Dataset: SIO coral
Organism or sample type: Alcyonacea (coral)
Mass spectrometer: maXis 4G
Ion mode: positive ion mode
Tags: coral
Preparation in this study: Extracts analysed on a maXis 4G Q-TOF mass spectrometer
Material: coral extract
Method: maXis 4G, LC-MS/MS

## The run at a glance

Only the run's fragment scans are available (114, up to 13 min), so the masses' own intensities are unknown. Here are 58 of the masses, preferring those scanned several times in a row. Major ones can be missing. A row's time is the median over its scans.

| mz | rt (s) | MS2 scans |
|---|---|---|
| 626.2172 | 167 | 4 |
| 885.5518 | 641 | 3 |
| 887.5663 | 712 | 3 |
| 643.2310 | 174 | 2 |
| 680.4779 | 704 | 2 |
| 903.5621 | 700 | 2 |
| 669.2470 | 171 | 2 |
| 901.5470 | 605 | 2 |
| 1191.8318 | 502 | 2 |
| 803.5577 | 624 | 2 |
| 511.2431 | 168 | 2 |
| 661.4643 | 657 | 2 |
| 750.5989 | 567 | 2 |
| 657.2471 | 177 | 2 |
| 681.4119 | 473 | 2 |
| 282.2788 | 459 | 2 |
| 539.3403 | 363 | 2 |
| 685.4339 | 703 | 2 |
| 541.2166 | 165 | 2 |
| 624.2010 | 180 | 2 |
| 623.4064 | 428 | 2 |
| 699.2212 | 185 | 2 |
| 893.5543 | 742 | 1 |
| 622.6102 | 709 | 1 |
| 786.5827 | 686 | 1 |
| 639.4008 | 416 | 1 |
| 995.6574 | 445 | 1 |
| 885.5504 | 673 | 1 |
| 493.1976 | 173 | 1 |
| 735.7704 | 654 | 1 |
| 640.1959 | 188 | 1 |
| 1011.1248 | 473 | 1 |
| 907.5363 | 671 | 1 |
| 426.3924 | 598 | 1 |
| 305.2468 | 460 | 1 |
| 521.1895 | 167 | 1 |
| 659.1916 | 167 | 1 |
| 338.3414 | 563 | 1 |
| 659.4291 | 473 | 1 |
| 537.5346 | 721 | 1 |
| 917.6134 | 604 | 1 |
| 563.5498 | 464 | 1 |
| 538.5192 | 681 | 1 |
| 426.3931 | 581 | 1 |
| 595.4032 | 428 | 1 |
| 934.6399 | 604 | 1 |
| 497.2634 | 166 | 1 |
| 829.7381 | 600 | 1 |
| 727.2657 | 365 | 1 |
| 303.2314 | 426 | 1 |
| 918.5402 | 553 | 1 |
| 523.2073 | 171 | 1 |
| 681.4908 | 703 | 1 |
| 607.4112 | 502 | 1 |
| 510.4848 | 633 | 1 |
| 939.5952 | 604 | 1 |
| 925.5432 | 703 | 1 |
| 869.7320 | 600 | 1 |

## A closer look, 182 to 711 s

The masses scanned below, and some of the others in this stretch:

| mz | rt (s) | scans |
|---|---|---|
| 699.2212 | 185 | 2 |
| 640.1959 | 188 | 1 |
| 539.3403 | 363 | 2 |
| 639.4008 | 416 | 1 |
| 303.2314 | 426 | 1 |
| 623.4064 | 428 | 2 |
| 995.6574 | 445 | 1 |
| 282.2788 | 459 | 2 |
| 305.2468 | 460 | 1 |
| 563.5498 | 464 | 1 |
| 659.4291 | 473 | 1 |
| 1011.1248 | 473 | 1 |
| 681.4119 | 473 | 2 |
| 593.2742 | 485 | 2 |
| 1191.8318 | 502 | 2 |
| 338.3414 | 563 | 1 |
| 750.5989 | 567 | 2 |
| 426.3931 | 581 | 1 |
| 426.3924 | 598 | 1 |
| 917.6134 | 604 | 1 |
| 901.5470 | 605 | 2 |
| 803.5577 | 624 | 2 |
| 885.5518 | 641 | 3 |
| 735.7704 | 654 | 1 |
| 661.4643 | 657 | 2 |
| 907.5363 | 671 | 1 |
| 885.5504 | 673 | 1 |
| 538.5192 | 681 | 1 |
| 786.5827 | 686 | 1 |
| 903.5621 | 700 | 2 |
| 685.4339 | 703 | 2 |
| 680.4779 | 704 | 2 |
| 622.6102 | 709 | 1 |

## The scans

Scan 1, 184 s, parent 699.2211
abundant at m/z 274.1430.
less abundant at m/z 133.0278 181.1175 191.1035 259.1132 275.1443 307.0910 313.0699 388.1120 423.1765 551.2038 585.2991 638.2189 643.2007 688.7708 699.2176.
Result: Candidate ion formulas, none certain: C28H40N2NaO17+, score 0.35.

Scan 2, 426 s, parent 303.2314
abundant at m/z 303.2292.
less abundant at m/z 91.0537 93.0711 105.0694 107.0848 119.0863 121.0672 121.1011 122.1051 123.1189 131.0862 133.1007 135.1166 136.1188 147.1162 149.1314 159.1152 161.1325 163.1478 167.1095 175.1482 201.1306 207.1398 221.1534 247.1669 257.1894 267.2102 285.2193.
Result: The ion is C20H31O2+. Estimated probability 1.00.
Peaks: 91.0537 C7H7+; 105.0694 C8H9+; 107.0848 C8H11+; 121.1011 C9H13+; 133.1007 C10H13+; 135.1166 C10H15+; 147.1162 C11H15+; 149.1314 C11H17+; 161.1325 C12H17+; 163.1478 C12H19+; 175.1482 C13H19+; 221.1534 C14H21O2+ (C6H10 lost); 257.1894 C18H25O+ (C2H6O lost); 267.2102 C20H27+ (2 H2O lost); 285.2193 C20H29O+ (H2O lost); 303.2292 C20H31O2+ precursor

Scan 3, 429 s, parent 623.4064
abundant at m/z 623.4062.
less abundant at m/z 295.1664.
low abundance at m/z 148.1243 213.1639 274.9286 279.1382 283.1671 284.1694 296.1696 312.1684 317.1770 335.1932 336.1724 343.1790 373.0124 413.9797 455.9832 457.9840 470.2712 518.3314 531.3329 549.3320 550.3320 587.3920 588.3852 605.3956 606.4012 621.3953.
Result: Precursor loses H2O to 605.3956.

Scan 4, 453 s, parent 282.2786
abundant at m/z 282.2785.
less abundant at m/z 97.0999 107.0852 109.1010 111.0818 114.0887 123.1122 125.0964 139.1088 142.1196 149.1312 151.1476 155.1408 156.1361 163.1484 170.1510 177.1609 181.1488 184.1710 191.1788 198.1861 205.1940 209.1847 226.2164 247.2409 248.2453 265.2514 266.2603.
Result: Ion C18H36NO+, likely [M+H]+ of C18H35NO; structure open.

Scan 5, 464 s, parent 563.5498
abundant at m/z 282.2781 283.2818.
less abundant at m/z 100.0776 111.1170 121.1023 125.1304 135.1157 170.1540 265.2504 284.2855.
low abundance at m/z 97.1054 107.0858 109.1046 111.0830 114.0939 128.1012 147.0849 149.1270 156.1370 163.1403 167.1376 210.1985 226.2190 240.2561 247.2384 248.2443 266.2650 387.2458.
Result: Probably FA 18:1 amide, C18H35NO, as [2M+H]+. This ion alone may not settle the call. Estimated probability 0.75.
Peaks: 111.1170 C8H15+; 135.1157 C10H15+; 170.1540 C10H20NO+; 247.2384 C13H31N2O2+; 265.2504 C18H33O+; 282.2781 C18H36NO+

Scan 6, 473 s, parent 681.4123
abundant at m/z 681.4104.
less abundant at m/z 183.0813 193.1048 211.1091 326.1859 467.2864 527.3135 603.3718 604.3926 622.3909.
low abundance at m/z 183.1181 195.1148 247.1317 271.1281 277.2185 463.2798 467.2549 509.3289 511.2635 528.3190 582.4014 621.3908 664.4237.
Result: The ion is C42H58NaO6+. This ion alone may not settle the call.

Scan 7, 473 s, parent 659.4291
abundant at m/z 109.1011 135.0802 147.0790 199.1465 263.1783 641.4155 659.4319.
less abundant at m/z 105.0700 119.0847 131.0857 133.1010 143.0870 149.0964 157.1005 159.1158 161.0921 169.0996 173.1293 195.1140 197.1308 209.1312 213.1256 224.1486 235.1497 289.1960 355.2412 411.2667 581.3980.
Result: C42H58O6, [M+H]+: Fucoxanthin or an isomer (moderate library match). CC(=O)OC1CC(C)(C)C(=C=CC(C)=CC=CC(C)=CC=CC=C(C)C=CC=C(C)C(=O)CC23OC2(C)CC(O)CC3(C)C)C(C)(O)C1.
Peaks: 109.1011 C8H13+; 119.0847 C9H11+; 133.1010 C10H13+; 135.0802 C9H11O+; 147.0790 C10H11O+; 149.0964 C10H13O+; 157.1005 C12H13+; 197.1308 C15H17+; 199.1465 C15H19+; 209.1312 C16H17+; 213.1256 C15H17O+; 263.1783 C20H23+; 355.2412 C27H31+; 411.2667 C30H35O+; 581.3980 C40H53O3+ (C2H6O3 lost); 659.4319 C42H59O6+ precursor

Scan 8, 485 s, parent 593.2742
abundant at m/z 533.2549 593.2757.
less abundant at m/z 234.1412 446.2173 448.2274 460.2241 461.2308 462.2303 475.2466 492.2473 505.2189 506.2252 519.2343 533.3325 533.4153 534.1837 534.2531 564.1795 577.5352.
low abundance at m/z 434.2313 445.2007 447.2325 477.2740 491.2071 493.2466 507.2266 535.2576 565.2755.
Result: Best ion formula, uncertain: C35H37N4O5+. Estimated probability 0.56.
Peaks: 434.2313 C27H32NO4+; 446.2173 C27H30N2O4+•; 447.2325 C32H31O2+; 448.2274 C31H30NO2+; 462.2303 C31H30N2O2+•; 491.2071 C30H27N4O3+; 493.2466 C32H33N2O3+; 507.2266 C32H31N2O4+ (C3H6N2O lost); 533.2549 C33H33N4O3+ (C2H4O2 lost); 593.2757 C35H37N4O5+ precursor

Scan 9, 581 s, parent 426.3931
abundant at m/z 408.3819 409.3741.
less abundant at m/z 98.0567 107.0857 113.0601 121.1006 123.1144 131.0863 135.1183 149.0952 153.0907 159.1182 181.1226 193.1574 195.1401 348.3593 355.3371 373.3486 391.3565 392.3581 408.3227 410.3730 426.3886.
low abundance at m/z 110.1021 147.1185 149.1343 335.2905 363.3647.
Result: The ion is C26H52NO3+. Estimated probability 0.99.
Peaks: 107.0857 C8H11+; 113.0601 C6H9O2+; 121.1006 C9H13+; 149.0952 C10H13O+; 153.0907 C9H13O2+; 181.1226 C11H17O2+; 193.1574 C13H21O+; 391.3565 C26H47O2+ (H2O + NH3 lost); 408.3819 C26H50NO2+ (H2O lost); 426.3886 C26H52NO3+ precursor

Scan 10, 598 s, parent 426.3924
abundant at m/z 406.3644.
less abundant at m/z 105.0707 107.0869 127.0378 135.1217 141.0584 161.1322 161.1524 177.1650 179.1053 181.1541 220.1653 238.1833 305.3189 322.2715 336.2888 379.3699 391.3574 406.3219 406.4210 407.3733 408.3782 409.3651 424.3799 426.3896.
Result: Low-mass fragments fit 161.1524 C9H21O2+, 161.1322 C12H17+.

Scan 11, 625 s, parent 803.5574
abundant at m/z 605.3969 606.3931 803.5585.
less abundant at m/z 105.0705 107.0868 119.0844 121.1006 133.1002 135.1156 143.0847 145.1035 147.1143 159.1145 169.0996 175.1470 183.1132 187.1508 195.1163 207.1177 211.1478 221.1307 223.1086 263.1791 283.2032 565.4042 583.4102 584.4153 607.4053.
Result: Tentatively CCCCCCCCCC=CC(=O)OCC(=CC=CC(C)=CC=CC=C(C)C=CC=C(C)C=CC1C(C)=CC(O)CC1(C)C)C(=O)CC1=C(C)CC(O)CC1(C)C or a related isomer (C52H76O5, [M+Na]+). Estimated probability 0.52. Class: Prenol lipids.
Peaks: 105.0705 C8H9+; 119.0844 C9H11+; 121.1006 C9H13+; 133.1002 C10H13+; 135.1156 C10H15+; 143.0847 C11H11+; 175.1470 C13H19+; 195.1163 C15H15+; 211.1478 C16H19+; 221.1307 C17H17+; 223.1086 C14H16NaO+; 263.1791 C20H23+; 565.4042 C40H53O2+; 803.5585 C52H76NaO5+ precursor

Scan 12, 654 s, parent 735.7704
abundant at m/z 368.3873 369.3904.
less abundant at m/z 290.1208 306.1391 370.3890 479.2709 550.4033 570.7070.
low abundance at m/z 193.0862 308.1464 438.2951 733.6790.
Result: Best ion formula, uncertain: C48H99N2O2+. This ion alone may not settle the call. Estimated probability 0.53.
Peaks: 368.3873 C24H50NO+

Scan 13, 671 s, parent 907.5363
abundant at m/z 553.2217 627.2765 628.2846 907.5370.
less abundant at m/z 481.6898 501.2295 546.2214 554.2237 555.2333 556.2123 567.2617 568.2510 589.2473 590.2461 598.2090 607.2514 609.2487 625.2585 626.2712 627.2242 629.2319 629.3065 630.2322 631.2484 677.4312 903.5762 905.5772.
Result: Ion C55H72N4NaO6+, likely [M+Na]+ of C55H72N4O6; structure open. Estimated probability 0.74. Class: Tetrapyrroles and derivatives. This ion alone may not settle the call.
Peaks: 546.2214 C33H33NNaO5+; 555.2333 C33H32N4NaO3+; 556.2123 C36H30NO5+; 568.2510 C32H37N2NaO6+•; 589.2473 C38H34N2NaO3+; 590.2461 C33H35N4NaO5+•; 625.2585 C41H37O6+; 626.2712 C38H39N2NaO5+•; 629.2319 C35H34N4NaO6+; 629.3065 C37H42N4NaO4+; 631.2484 C35H36N4NaO6+; 907.5370 C55H72N4NaO6+ precursor

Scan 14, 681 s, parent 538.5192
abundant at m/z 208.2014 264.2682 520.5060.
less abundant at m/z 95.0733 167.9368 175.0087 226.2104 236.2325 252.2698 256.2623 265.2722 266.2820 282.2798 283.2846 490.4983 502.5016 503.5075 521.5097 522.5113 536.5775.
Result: Level 3: Cer 18:1;O2/16:0 | C34H67NO3 | [M+H]+.
Peaks: 256.2623 C16H34NO+; 264.2682 C18H34N+; 266.2820 C18H36N+; 282.2798 C18H36NO+; 490.4983 C33H64NO+ (CH4O2 lost); 520.5060 C34H66NO2+ (H2O lost)

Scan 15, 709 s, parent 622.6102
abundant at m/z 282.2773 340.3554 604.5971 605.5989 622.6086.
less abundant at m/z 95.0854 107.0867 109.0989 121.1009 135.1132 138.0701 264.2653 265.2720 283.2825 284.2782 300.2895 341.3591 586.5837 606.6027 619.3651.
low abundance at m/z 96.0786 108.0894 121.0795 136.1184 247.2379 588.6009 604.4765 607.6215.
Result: Probably Cer 40:1;O2, C40H79NO3, as [M+H]+.

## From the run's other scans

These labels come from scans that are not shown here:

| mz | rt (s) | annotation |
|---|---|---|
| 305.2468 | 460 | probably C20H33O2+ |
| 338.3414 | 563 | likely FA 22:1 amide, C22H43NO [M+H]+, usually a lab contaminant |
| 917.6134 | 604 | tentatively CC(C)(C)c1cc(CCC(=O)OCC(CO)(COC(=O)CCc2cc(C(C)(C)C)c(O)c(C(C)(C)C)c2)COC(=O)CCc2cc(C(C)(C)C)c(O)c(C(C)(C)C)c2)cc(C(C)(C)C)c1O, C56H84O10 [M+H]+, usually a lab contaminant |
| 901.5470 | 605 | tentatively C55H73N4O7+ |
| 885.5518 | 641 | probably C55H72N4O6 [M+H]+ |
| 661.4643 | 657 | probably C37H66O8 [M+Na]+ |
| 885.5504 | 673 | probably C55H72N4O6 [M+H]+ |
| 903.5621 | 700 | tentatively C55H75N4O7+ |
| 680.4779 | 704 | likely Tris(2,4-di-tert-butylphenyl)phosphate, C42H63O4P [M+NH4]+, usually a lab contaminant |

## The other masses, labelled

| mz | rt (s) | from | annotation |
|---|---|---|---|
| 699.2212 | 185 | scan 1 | no label |
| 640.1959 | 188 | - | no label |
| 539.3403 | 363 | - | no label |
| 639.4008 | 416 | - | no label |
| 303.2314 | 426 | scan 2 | C20H31O2+ |
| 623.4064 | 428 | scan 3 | no label |
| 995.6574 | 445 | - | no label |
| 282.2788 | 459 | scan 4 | probably C18H35NO [M+H]+ |
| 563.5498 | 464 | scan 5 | likely FA 18:1 amide, C18H35NO [2M+H]+, usually a lab contaminant |
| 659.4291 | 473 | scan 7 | tentatively Fucoxanthin or an isomer, C42H58O6 [M+H]+ |
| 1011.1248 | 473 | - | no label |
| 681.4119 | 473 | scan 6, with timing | probably [M+Na]+ of the molecule that gives 659.4291 (tentatively Fucoxanthin or an isomer) |
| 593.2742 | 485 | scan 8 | tentatively C35H37N4O5+ |
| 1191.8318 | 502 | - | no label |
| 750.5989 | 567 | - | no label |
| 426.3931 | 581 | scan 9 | C26H52NO3+ |
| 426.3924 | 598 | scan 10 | no label |
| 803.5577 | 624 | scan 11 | tentatively CCCCCCCCCC=CC(=O)OCC(=CC=CC(C)=CC=CC=C(C)C=CC=C(C)C=CC1C(C)=CC(O)CC1(C)C)C(=O)CC1=C(C)CC(O)CC1(C)C or an isomer, C52H76O5 [M+Na]+ |
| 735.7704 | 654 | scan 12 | tentatively C48H99N2O2+ |
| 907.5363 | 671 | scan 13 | probably C55H72N4O6 [M+Na]+ |
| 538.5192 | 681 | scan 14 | Cer 18:1;O2/16:0, C34H67NO3 [M+H]+ |
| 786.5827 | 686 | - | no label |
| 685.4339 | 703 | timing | probably [M+Na]+ of the molecule that gives 680.4779 (likely Tris(2,4-di-tert-butylphenyl)phosphate), usually a lab contaminant |
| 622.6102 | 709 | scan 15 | likely Cer 40:1;O2, C40H79NO3 [M+H]+ |

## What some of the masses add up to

- At 473 s, 2 masses probably come from one molecule, tentatively Fucoxanthin or an isomer (C42H58O6): 659.4291 [M+H]+ and 681.4119 [M+Na]+.
- At 704 s, 2 masses probably come from one molecule, likely Tris(2,4-di-tert-butylphenyl)phosphate (C42H63O4P), usually a lab contaminant: 680.4779 [M+NH4]+ and 685.4339 [M+Na]+.